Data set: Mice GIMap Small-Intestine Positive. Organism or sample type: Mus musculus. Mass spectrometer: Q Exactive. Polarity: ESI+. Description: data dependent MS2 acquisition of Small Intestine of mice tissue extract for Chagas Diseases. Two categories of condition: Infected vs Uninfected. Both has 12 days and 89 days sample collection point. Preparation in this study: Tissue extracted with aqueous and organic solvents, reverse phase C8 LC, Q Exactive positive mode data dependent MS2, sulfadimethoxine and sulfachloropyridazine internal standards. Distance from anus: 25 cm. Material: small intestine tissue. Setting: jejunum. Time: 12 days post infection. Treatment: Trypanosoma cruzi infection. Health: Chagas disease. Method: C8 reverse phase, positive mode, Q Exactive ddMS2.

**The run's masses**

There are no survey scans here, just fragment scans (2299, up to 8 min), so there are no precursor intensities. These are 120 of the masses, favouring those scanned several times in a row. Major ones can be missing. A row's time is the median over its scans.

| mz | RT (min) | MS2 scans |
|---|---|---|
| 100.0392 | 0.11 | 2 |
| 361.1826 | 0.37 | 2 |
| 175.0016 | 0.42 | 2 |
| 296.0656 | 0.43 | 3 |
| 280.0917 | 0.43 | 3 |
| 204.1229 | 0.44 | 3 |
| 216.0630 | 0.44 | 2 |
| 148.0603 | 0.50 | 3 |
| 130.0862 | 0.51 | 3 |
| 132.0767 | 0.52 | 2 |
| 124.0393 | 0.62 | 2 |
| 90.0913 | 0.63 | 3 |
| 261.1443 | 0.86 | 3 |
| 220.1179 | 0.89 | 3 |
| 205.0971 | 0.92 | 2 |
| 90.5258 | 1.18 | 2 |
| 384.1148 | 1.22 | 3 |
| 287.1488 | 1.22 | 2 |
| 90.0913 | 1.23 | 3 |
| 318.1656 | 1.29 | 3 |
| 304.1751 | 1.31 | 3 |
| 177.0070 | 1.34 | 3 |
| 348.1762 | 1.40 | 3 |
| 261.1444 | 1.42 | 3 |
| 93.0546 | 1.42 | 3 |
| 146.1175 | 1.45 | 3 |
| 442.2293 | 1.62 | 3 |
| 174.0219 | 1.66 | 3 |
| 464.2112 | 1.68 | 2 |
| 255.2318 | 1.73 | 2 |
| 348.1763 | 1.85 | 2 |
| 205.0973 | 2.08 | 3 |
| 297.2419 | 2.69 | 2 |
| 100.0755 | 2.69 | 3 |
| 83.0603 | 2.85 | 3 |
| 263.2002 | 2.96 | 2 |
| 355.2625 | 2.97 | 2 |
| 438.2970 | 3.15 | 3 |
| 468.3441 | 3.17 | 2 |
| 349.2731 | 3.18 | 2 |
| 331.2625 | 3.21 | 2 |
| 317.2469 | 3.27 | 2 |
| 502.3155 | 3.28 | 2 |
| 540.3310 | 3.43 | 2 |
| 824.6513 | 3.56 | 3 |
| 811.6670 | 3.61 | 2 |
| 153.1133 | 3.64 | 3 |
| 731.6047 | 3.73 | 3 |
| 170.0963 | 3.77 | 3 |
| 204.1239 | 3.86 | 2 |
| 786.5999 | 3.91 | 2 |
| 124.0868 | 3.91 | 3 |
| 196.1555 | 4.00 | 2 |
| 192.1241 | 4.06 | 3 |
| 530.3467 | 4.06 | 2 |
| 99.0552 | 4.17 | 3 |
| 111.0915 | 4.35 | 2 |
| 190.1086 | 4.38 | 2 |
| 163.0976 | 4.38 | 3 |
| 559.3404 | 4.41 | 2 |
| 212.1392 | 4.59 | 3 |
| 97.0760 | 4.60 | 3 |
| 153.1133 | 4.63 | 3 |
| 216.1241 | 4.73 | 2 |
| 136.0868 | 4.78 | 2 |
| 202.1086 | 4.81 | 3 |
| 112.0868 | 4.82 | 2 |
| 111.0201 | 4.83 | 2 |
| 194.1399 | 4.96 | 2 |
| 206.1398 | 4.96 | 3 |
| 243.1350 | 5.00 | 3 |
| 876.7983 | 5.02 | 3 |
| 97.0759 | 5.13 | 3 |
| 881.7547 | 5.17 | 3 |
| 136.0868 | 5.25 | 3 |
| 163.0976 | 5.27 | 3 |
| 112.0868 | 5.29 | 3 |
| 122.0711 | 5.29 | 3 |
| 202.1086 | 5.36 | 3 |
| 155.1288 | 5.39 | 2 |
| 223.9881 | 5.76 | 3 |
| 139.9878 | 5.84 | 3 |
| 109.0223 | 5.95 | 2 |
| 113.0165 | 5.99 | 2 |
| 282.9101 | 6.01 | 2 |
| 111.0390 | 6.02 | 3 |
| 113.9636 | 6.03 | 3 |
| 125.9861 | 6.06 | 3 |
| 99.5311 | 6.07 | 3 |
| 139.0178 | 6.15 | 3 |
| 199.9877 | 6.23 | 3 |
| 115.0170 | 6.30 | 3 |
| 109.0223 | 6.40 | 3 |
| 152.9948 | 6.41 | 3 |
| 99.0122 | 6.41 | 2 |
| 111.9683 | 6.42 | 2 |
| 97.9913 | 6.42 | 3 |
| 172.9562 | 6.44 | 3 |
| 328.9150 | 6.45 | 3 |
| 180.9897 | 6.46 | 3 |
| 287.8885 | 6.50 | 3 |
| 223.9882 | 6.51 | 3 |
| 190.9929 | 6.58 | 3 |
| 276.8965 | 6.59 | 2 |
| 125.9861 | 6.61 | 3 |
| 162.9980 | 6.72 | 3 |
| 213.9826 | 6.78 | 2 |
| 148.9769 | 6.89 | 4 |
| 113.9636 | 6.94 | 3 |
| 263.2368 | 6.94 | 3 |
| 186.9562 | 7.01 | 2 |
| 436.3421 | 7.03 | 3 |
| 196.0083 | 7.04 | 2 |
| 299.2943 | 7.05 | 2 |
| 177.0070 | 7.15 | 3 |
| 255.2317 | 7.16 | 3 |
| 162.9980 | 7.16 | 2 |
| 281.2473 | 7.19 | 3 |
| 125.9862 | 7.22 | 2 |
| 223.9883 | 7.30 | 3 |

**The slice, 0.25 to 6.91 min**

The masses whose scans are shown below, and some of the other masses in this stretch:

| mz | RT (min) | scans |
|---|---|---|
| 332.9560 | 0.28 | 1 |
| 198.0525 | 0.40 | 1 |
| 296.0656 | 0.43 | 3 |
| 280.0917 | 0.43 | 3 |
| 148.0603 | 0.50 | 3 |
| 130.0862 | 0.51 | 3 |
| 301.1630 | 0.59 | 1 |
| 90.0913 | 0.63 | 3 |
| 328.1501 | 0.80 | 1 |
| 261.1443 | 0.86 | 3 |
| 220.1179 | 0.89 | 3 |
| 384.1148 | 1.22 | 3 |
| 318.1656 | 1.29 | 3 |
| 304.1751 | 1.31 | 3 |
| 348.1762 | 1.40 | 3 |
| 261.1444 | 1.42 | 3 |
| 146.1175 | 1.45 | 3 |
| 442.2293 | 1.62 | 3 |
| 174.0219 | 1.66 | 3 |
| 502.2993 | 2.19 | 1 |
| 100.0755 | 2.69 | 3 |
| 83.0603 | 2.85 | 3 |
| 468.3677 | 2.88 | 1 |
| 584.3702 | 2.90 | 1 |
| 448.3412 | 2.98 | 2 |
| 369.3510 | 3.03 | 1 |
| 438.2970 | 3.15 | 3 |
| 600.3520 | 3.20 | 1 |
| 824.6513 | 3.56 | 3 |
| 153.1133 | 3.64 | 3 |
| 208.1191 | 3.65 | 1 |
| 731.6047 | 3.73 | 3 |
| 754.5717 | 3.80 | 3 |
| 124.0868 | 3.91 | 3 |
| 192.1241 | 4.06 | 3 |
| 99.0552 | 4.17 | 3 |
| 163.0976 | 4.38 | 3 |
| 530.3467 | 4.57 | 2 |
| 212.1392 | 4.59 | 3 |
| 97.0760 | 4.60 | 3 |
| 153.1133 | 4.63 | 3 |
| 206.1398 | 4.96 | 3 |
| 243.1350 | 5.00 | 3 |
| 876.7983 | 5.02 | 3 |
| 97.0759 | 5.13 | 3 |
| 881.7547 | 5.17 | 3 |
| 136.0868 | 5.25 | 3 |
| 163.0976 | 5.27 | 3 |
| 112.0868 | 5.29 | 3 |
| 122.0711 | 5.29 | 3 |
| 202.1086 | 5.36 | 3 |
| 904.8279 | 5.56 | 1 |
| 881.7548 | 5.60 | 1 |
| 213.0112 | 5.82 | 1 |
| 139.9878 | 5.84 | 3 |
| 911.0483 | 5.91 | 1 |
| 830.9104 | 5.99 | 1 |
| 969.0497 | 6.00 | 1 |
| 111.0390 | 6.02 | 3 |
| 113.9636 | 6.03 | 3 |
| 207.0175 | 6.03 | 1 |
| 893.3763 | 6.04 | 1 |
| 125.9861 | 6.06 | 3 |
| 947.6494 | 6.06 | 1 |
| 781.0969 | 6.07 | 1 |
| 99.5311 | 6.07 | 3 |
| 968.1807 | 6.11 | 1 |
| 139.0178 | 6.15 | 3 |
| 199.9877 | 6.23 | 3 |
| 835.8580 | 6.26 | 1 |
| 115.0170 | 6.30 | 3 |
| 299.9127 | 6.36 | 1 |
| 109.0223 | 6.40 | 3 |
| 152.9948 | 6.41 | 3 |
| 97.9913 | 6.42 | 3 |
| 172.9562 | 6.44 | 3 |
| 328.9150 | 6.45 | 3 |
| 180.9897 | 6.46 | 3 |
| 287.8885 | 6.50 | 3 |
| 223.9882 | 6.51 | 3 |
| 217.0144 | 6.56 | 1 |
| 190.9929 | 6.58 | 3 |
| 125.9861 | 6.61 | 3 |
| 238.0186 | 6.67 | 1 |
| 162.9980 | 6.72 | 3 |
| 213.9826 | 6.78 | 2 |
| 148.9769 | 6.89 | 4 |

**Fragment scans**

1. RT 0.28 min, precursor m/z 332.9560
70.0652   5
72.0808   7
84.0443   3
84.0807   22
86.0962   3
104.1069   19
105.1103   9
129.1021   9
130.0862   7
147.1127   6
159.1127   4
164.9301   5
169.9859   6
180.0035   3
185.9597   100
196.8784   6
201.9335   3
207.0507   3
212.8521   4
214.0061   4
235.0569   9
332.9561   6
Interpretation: Fragments with one fitting formula: 130.0862 C6H12NO2+, 129.1021 C6H13N2O+, 104.1069 C5H14NO+, 84.0807 C5H10N+, 72.0808 C4H10N+.

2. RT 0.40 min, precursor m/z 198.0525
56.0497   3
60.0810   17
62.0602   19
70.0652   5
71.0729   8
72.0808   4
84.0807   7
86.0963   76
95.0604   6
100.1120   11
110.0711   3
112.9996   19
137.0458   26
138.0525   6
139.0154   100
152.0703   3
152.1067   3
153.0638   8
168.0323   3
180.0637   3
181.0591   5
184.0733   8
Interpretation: Tentatively glycerol-3-phosphoethanolamine, NCCOP(=O)(O)OCC(O)CO (C5H14NO6P, [M+H-H2O]+). This ion alone may not settle the call.
Annotated peaks:
- 139.0154: C3H8O4P+ (C2H5NO lost)
- 112.9996: CH6O4P+ (C4H7NO lost)
- 86.0963: C5H12N+ (HO5P lost)
- 84.0807: C5H10N+ (H3O5P lost)
- 72.0808: C4H10N+ (CH3O5P lost)
- 70.0652: C4H8N+ (CH5O5P lost)
- 62.0602: C2H8NO+ (C3H5O4P lost)
- 60.0810: C3H10N+ (C2H3O5P lost)

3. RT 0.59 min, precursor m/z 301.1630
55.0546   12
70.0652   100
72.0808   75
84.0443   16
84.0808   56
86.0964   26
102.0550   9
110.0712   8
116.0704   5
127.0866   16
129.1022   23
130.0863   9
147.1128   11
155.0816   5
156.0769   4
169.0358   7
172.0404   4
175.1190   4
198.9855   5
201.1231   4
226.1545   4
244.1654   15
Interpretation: Fragments with one fitting formula: 155.0816 C7H11N2O2+, 147.1128 C6H15N2O2+, 130.0863 C6H12NO2+, 129.1022 C6H13N2O+, 127.0866 C6H11N2O+, 110.0712 C5H8N3+, 102.0550 C4H8NO2+, 86.0964 C5H12N+, 84.0808 C5H10N+, 84.0443 C4H6NO+, 72.0808 C4H10N+, 70.0652 C4H8N+, 55.0546 C4H7+.

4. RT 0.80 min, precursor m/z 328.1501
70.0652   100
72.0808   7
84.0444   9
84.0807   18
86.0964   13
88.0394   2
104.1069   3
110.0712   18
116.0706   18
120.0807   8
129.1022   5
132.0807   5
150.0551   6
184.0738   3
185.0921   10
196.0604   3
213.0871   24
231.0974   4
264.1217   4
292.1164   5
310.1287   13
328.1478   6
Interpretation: [M+H]+ of C14H21N3O6; a weak lead is Pro-Asp-Pro, O=C(O)CC(NC(=O)C1CCCN1)C(=O)N1CCCC1C(=O)O or something close to it.
Annotated peaks:
- 328.1478: precursor
- 231.0974: C9H15N2O5+ (C5H7NO lost)
- 213.0871: C9H13N2O4+ (C5H9NO2 lost)
- 185.0921: C8H13N2O3+ (C6H9NO3 lost)
- 150.0551: C8H8NO2+ (C6H14N2O4 lost)
- 132.0807: C9H10N+ (C5H12N2O6 lost)
- 129.1022: C6H13N2O+ (C8H9NO5 lost)
- 120.0807: C8H10N+
- 116.0706: C5H10NO2+
- 110.0712: C5H8N3+
- 86.0964: C5H12N+
- 84.0807: C5H10N+
- 84.0444: C4H6NO+
- 72.0808: C4H10N+
- 70.0652: C4H8N+

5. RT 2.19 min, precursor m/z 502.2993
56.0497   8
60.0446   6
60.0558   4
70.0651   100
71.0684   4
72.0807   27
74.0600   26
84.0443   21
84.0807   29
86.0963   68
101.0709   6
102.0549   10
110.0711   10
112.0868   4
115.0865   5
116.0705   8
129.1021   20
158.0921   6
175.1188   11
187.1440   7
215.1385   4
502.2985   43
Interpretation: Best ion formula, uncertain: C21H40N7O7+. This ion alone may not settle the call.
Annotated peaks:
- 502.2985: precursor
- 215.1385: C10H19N2O3+
- 187.1440: C9H19N2O2+
- 175.1188: C6H15N4O2+
- 158.0921: C6H12N3O2+
- 129.1021: C6H13N2O+
- 116.0705: C5H10NO2+
- 115.0865: C5H11N2O+
- 112.0868: C5H10N3+
- 110.0711: C5H8N3+
- 102.0549: C4H8NO2+
- 101.0709: C4H9N2O+
- 86.0963: C5H12N+
- 84.0807: C5H10N+
- 84.0443: C4H6NO+
- 74.0600: C3H8NO+
- 72.0807: C4H10N+
- 70.0651: C4H8N+
- 60.0446: C2H6NO+
- 56.0497: C3H6N+

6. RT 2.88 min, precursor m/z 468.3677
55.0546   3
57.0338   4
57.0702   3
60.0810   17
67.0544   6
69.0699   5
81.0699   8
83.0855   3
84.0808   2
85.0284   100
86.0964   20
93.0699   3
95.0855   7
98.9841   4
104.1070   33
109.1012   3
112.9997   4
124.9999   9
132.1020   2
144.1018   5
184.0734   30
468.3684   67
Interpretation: [M+H]+ of CAR 20:2;O, C27H49NO5 (rule-based lipid annotation). Only the carbons, unsaturation and extra oxygens of the chain are known.
Annotated peaks:
- 468.3684: precursor
- 144.1018: C7H14NO2+
- 104.1070: C5H14NO+
- 95.0855: C7H11+
- 86.0964: C5H12N+
- 85.0284: C4H5O2+
- 81.0699: C6H9+
- 69.0699: C5H9+
- 67.0544: C5H7+
- 60.0810: C3H10N+

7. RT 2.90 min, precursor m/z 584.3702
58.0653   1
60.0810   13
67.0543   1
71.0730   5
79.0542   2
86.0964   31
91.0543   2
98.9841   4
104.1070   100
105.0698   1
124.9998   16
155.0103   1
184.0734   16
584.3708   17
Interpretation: Best ion formula, uncertain: C31H55NO7P+.
Annotated peaks:
- 584.3708: precursor
- 184.0734: C5H15NO4P+
- 124.9998: C2H6O4P+
- 104.1070: C5H14NO+
- 98.9841: H4O4P+
- 86.0964: C5H12N+
- 60.0810: C3H10N+

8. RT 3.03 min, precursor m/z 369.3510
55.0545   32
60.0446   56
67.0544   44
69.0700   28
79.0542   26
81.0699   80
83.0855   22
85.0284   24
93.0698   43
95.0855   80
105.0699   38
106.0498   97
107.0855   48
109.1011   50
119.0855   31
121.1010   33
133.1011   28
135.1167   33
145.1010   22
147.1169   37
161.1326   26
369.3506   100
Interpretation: Composition C27H45+; not identified further. Likely class: Steroids and steroid derivatives.
Annotated peaks:
- 369.3506: precursor
- 161.1326: C12H17+
- 147.1169: C11H15+
- 145.1010: C11H13+
- 135.1167: C10H15+
- 133.1011: C10H13+
- 121.1010: C9H13+
- 119.0855: C9H11+
- 109.1011: C8H13+
- 107.0855: C8H11+
- 105.0699: C8H9+
- 95.0855: C7H11+
- 93.0698: C7H9+
- 83.0855: C6H11+
- 81.0699: C6H9+
- 79.0542: C6H7+
- 69.0700: C5H9+
- 67.0544: C5H7+
- 55.0545: C4H7+

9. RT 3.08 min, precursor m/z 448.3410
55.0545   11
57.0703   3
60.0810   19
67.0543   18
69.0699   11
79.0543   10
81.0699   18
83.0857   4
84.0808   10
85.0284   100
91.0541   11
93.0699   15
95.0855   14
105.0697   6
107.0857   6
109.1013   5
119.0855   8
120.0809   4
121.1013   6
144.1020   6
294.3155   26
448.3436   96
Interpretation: C27H45NO4, seen as [M+H]+: CAR 20:4. Double-bond position and branching are not determined.
Annotated peaks:
- 448.3436: precursor
- 144.1020: C7H14NO2+
- 121.1013: C9H13+
- 119.0855: C9H11+
- 109.1013: C8H13+
- 107.0857: C8H11+
- 105.0697: C8H9+
- 95.0855: C7H11+
- 93.0699: C7H9+
- 91.0541: C7H7+
- 85.0284: C4H5O2+
- 84.0808: C5H10N+
- 83.0857: C6H11+
- 81.0699: C6H9+
- 79.0543: C6H7+
- 69.0699: C5H9+
- 67.0543: C5H7+
- 60.0810: C3H10N+
- 57.0703: C4H9+
- 55.0545: C4H7+

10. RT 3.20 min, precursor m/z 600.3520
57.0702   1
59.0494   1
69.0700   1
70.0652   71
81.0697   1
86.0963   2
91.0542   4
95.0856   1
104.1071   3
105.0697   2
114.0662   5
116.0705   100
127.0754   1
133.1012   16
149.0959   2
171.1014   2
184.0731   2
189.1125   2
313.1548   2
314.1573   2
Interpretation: Fragments with one fitting formula: 133.1012 C10H13+, 116.0705 C5H10NO2+, 70.0652 C4H8N+.

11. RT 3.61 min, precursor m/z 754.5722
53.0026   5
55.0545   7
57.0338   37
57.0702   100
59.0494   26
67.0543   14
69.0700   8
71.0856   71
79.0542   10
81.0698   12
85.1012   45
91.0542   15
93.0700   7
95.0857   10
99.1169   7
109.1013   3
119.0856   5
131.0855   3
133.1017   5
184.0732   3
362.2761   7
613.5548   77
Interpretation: Best ion formula, uncertain: C43H81NO7P+.
Annotated peaks:
- 613.5548: C41H73O3+ (C2H8NO4P lost)
- 133.1017: C10H13+
- 119.0856: C9H11+
- 99.1169: C7H15+
- 95.0857: C7H11+
- 93.0700: C7H9+
- 91.0542: C7H7+
- 85.1012: C6H13+
- 81.0698: C6H9+
- 79.0542: C6H7+
- 71.0856: C5H11+
- 69.0700: C5H9+
- 67.0543: C5H7+
- 59.0494: C3H7O+
- 57.0702: C4H9+
- 57.0338: C3H5O+
- 55.0545: C4H7+
- 53.0026: C3HO+

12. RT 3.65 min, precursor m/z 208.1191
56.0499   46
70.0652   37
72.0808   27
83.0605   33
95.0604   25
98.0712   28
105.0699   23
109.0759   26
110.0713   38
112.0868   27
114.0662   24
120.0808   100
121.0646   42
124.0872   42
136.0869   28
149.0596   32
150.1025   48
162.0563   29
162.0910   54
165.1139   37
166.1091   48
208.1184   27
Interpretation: Losses from the precursor: C2H2O to 166.1091, HNCO to 165.1139. Fragments with one fitting formula: 150.1025 C8H12N3+, 136.0869 C7H10N3+, 124.0872 C6H10N3+, 114.0662 C4H8N3O+, 112.0868 C5H10N3+, 110.0713 C5H8N3+, 109.0759 C6H9N2+, 98.0712 C4H8N3+, 95.0604 C5H7N2+, 83.0605 C4H7N2+, 72.0808 C4H10N+, 70.0652 C4H8N+, 56.0499 C3H6N+.

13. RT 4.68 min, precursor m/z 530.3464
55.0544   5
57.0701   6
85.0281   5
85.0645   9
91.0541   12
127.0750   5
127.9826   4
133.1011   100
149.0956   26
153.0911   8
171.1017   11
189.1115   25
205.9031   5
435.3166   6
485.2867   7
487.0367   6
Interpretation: Ion C31H48NO6+, likely [M+NH4]+ of C31H44O6; structure open. Likely class: Benzene and substituted derivatives.
Annotated peaks:
- 189.1115: C9H17O4+
- 171.1017: C9H15O3+
- 153.0911: C9H13O2+
- 149.0956: C10H13O+
- 133.1011: C10H13+
- 127.0750: C7H11O2+
- 91.0541: C7H7+
- 85.0645: C5H9O+
- 85.0281: C4H5O2+
- 57.0701: C4H9+
- 55.0544: C4H7+

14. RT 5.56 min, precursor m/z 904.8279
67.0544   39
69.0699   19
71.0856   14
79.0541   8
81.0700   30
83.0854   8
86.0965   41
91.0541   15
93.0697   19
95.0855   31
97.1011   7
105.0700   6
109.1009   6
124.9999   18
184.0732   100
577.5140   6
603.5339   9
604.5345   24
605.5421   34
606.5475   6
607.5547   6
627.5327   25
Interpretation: Fragments with one fitting formula: 109.1009 C8H13+, 105.0700 C8H9+, 97.1011 C7H13+, 95.0855 C7H11+, 93.0697 C7H9+, 91.0541 C7H7+, 86.0965 C5H12N+, 83.0854 C6H11+, 81.0700 C6H9+, 79.0541 C6H7+, 71.0856 C5H11+, 69.0699 C5H9+, 67.0544 C5H7+.

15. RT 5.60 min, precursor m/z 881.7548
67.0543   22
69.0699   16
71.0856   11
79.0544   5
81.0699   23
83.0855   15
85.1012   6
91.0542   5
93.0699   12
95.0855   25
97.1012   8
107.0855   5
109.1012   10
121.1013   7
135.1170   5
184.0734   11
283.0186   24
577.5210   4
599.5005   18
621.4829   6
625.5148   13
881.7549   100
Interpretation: Fragments with one fitting formula: 135.1170 C10H15+, 121.1013 C9H13+, 109.1012 C8H13+, 107.0855 C8H11+, 97.1012 C7H13+, 95.0855 C7H11+, 93.0699 C7H9+, 91.0542 C7H7+, 85.1012 C6H13+, 83.0855 C6H11+, 81.0699 C6H9+, 79.0544 C6H7+, 71.0856 C5H11+, 69.0699 C5H9+, 67.0543 C5H7+.

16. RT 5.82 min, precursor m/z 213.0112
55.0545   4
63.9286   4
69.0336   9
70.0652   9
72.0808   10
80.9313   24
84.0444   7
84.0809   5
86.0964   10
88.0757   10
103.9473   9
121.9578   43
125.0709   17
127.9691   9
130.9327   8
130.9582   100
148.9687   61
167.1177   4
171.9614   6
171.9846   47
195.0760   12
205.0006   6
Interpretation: No confident match or formula.

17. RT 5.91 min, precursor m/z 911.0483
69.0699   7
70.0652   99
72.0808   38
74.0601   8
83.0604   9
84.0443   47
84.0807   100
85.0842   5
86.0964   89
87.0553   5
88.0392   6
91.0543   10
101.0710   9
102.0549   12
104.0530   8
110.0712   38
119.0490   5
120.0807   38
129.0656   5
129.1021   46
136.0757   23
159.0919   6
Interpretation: Fragments with one fitting formula: 159.0919 C10H11N2+, 136.0757 C8H10NO+, 129.1021 C6H13N2O+, 129.0656 C5H9N2O2+, 120.0807 C8H10N+, 110.0712 C5H8N3+, 102.0549 C4H8NO2+, 101.0710 C4H9N2O+, 91.0543 C7H7+, 88.0392 C3H6NO2+, 87.0553 C3H7N2O+, 86.0964 C5H12N+, 84.0807 C5H10N+, 84.0443 C4H6NO+, 83.0604 C4H7N2+, 74.0601 C3H8NO+, 72.0808 C4H10N+, 70.0652 C4H8N+, 69.0699 C5H9+.

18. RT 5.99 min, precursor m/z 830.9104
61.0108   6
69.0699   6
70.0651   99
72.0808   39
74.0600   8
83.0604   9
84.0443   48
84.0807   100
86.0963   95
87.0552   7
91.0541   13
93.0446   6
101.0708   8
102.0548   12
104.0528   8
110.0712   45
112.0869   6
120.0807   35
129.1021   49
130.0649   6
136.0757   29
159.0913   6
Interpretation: Fragments with one fitting formula: 159.0913 C10H11N2+, 136.0757 C8H10NO+, 130.0649 C9H8N+, 129.1021 C6H13N2O+, 120.0807 C8H10N+, 112.0869 C5H10N3+, 110.0712 C5H8N3+, 102.0548 C4H8NO2+, 101.0708 C4H9N2O+, 93.0446 C5H5N2+, 91.0541 C7H7+, 87.0552 C3H7N2O+, 86.0963 C5H12N+, 84.0807 C5H10N+, 84.0443 C4H6NO+, 83.0604 C4H7N2+, 74.0600 C3H8NO+, 72.0808 C4H10N+, 70.0651 C4H8N+, 69.0699 C5H9+.

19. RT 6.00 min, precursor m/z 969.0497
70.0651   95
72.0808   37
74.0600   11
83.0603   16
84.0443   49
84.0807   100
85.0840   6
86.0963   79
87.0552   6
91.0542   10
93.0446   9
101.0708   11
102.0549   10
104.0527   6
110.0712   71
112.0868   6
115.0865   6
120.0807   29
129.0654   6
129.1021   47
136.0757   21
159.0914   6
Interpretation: Fragments with one fitting formula: 159.0914 C10H11N2+, 136.0757 C8H10NO+, 129.1021 C6H13N2O+, 129.0654 C5H9N2O2+, 120.0807 C8H10N+, 115.0865 C5H11N2O+, 112.0868 C5H10N3+, 110.0712 C5H8N3+, 102.0549 C4H8NO2+, 101.0708 C4H9N2O+, 93.0446 C5H5N2+, 91.0542 C7H7+, 87.0552 C3H7N2O+, 86.0963 C5H12N+, 84.0807 C5H10N+, 84.0443 C4H6NO+, 83.0603 C4H7N2+, 74.0600 C3H8NO+, 72.0808 C4H10N+, 70.0651 C4H8N+.

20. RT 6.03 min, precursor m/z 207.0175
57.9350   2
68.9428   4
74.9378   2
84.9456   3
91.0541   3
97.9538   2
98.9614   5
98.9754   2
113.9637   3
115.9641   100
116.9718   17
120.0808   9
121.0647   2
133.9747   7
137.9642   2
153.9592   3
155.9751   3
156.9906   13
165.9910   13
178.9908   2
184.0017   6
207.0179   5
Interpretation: Reads as inorganic or metal-containing ion.

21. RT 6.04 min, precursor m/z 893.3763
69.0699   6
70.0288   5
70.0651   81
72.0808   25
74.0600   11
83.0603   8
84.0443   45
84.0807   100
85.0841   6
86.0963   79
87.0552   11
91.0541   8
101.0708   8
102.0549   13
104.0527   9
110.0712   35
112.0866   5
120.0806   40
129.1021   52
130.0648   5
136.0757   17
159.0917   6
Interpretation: Fragments with one fitting formula: 159.0917 C10H11N2+, 136.0757 C8H10NO+, 129.1021 C6H13N2O+, 120.0806 C8H10N+, 112.0866 C5H10N3+, 110.0712 C5H8N3+, 102.0549 C4H8NO2+, 101.0708 C4H9N2O+, 91.0541 C7H7+, 87.0552 C3H7N2O+, 86.0963 C5H12N+, 84.0807 C5H10N+, 84.0443 C4H6NO+, 83.0603 C4H7N2+, 74.0600 C3H8NO+, 72.0808 C4H10N+, 70.0651 C4H8N+, 69.0699 C5H9+.

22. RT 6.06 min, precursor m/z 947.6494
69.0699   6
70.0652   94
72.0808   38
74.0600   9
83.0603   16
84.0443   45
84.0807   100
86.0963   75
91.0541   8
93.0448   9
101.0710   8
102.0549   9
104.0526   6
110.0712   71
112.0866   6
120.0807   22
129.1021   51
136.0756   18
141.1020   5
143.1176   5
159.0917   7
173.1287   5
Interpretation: Fragments with one fitting formula: 173.1287 C8H17N2O2+, 159.0917 C10H11N2+, 143.1176 C7H15N2O+, 141.1020 C7H13N2O+, 136.0756 C8H10NO+, 129.1021 C6H13N2O+, 120.0807 C8H10N+, 112.0866 C5H10N3+, 110.0712 C5H8N3+, 102.0549 C4H8NO2+, 101.0710 C4H9N2O+, 93.0448 C5H5N2+, 91.0541 C7H7+, 86.0963 C5H12N+, 84.0807 C5H10N+, 84.0443 C4H6NO+, 83.0603 C4H7N2+, 74.0600 C3H8NO+, 72.0808 C4H10N+, 70.0652 C4H8N+, 69.0699 C5H9+.

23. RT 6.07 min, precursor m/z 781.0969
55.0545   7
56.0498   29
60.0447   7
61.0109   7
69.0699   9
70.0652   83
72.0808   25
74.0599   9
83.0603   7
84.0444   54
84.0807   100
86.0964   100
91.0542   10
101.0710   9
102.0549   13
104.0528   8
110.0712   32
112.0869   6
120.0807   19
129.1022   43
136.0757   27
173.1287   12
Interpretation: Fragments with one fitting formula: 173.1287 C8H17N2O2+, 136.0757 C8H10NO+, 129.1022 C6H13N2O+, 120.0807 C8H10N+, 112.0869 C5H10N3+, 110.0712 C5H8N3+, 102.0549 C4H8NO2+, 101.0710 C4H9N2O+, 91.0542 C7H7+, 86.0964 C5H12N+, 84.0807 C5H10N+, 84.0444 C4H6NO+, 83.0603 C4H7N2+, 74.0599 C3H8NO+, 72.0808 C4H10N+, 70.0652 C4H8N+, 69.0699 C5H9+, 60.0447 C2H6NO+, 56.0498 C3H6N+, 55.0545 C4H7+.

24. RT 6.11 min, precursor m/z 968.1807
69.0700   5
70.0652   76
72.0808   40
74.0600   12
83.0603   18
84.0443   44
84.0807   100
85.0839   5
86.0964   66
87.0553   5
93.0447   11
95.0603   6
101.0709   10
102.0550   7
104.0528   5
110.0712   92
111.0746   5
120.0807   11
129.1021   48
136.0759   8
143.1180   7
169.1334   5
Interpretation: Fragments with one fitting formula: 169.1334 C9H17N2O+, 143.1180 C7H15N2O+, 136.0759 C8H10NO+, 129.1021 C6H13N2O+, 120.0807 C8H10N+, 110.0712 C5H8N3+, 102.0550 C4H8NO2+, 101.0709 C4H9N2O+, 95.0603 C5H7N2+, 93.0447 C5H5N2+, 87.0553 C3H7N2O+, 86.0964 C5H12N+, 84.0807 C5H10N+, 84.0443 C4H6NO+, 83.0603 C4H7N2+, 74.0600 C3H8NO+, 72.0808 C4H10N+, 70.0652 C4H8N+.

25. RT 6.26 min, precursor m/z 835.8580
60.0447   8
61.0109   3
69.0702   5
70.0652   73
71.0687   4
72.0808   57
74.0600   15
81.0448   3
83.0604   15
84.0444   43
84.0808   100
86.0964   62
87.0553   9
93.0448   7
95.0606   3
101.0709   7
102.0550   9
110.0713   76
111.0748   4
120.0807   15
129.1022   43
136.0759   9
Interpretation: Fragments with one fitting formula: 136.0759 C8H10NO+, 129.1022 C6H13N2O+, 120.0807 C8H10N+, 110.0713 C5H8N3+, 102.0550 C4H8NO2+, 101.0709 C4H9N2O+, 93.0448 C5H5N2+, 87.0553 C3H7N2O+, 86.0964 C5H12N+, 84.0808 C5H10N+, 84.0444 C4H6NO+, 83.0604 C4H7N2+, 74.0600 C3H8NO+, 72.0808 C4H10N+, 70.0652 C4H8N+, 69.0702 C5H9+, 60.0447 C2H6NO+.

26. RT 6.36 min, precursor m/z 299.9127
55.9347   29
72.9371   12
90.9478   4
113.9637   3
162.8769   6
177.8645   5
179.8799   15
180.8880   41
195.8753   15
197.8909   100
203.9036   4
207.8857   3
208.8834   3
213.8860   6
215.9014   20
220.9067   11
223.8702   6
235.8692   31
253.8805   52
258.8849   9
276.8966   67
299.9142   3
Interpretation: Reads as inorganic or metal-containing ion.

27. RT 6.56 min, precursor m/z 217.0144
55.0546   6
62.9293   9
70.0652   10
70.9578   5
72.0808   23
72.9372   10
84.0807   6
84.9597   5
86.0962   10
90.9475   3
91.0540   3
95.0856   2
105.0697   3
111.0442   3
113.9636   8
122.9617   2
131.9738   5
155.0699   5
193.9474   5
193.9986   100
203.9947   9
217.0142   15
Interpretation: Reads as iron adduct ion (FeC5H11N3O3+).

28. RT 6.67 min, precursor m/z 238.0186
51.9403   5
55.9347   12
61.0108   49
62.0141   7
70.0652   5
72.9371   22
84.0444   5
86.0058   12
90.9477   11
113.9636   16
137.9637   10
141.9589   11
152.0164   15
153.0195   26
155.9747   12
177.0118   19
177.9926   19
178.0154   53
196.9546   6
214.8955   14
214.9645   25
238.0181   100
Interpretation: Composition C10H9N2OS2+; not identified further. The selected precursor is its M+1 isotope peak.

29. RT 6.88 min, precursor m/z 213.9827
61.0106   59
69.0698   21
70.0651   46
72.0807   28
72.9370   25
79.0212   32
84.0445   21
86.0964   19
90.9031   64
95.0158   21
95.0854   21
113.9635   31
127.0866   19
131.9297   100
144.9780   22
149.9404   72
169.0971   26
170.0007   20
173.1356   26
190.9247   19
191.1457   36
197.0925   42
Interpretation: Reads as iron adduct ion (FeC6H9N3Cl+).

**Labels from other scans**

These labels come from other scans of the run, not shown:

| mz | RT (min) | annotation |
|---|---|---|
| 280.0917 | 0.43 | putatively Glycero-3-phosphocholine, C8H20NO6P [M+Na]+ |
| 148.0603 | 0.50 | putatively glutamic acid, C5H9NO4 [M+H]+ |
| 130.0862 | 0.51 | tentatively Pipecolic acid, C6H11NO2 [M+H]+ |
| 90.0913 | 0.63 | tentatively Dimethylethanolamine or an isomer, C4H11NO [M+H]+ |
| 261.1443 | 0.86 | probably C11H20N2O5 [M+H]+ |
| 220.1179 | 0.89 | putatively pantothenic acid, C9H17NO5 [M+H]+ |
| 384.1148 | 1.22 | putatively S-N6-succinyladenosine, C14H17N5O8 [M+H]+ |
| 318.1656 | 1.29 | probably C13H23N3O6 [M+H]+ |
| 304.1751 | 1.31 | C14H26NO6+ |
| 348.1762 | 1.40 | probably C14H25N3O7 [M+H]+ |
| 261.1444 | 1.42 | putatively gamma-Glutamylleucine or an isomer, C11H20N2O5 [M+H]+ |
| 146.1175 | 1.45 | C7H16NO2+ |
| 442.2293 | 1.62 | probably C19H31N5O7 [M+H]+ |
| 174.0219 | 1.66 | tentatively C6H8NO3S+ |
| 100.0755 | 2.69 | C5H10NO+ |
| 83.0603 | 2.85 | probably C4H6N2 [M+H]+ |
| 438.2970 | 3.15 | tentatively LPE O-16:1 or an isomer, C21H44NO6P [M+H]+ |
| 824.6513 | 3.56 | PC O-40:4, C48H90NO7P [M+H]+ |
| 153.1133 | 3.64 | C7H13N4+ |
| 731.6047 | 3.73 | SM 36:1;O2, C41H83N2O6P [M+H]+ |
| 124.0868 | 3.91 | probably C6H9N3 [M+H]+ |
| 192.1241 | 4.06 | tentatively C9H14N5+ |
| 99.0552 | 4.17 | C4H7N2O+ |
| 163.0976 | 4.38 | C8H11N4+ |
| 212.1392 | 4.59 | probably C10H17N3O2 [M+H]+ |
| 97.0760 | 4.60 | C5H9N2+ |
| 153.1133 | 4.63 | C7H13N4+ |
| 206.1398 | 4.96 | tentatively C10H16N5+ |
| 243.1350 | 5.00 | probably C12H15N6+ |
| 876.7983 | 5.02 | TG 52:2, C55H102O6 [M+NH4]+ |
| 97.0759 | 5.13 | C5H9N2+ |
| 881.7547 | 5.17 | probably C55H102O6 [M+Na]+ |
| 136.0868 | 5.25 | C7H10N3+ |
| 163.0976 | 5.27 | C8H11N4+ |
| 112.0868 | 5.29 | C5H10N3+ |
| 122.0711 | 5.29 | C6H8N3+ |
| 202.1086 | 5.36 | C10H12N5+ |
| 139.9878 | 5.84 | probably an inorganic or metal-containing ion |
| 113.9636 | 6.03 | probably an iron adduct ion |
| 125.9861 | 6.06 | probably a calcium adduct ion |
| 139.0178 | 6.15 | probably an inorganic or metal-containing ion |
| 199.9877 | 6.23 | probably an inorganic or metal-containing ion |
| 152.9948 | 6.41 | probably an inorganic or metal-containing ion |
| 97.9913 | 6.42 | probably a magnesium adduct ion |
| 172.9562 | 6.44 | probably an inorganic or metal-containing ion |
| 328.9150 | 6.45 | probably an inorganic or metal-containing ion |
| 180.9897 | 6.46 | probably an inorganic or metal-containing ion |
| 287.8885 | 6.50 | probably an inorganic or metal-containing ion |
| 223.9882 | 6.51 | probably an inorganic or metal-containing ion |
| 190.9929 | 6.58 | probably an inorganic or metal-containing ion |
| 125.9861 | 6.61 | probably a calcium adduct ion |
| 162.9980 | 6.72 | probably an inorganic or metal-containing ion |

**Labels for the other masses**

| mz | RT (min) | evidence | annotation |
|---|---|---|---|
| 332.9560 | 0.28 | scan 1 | unassigned |
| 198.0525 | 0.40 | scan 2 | tentatively glycerol-3-phosphoethanolamine, C5H14NO6P [M+H-H2O]+ |
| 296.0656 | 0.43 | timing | probably [M+K]+ of the molecule that gives 280.0917 (putatively Glycero-3-phosphocholine) |
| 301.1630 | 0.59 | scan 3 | unassigned |
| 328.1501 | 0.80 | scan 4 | tentatively Pro-Asp-Pro or an isomer, C14H21N3O6 [M+H]+ |
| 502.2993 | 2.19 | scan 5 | tentatively C21H40N7O7+ |
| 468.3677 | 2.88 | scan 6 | CAR 20:2;O, C27H49NO5 [M+H]+ |
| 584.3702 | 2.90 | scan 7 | tentatively C31H55NO7P+ |
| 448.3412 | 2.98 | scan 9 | putatively CAR 20:4, C27H45NO4 [M+H]+ |
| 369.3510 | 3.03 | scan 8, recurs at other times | C27H45+ (perhaps background, or a peak's tail) |
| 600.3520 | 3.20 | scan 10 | unassigned |
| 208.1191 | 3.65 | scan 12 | unassigned |
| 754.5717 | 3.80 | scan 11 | tentatively C43H81NO7P+ |
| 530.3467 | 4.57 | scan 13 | probably C31H44O6 [M+NH4]+ |
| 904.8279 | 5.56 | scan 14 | unassigned |
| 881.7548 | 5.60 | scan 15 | unassigned |
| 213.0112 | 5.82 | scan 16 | unassigned |
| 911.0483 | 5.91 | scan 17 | unassigned |
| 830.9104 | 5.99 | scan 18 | unassigned |
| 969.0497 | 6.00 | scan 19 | unassigned |
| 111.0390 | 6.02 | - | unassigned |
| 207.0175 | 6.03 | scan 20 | probably an inorganic or metal-containing ion |
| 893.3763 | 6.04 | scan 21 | unassigned |
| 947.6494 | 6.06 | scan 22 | unassigned |
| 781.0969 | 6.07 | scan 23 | unassigned |
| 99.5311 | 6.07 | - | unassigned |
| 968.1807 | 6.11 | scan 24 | unassigned |
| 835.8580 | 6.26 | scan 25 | unassigned |
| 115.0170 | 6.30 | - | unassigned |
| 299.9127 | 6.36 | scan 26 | probably an inorganic or metal-containing ion |
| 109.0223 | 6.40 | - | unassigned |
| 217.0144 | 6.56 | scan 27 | probably an iron adduct ion |
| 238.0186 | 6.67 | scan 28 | perhaps an isotope peak of C10H9N2OS2+ |
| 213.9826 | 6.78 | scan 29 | probably an iron adduct ion |
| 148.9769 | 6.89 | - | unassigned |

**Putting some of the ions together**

- At 0.43 min, 2 masses probably come from one molecule, putatively Glycero-3-phosphocholine (C8H20NO6P): 280.0917 [M+Na]+ and 296.0656 [M+K]+.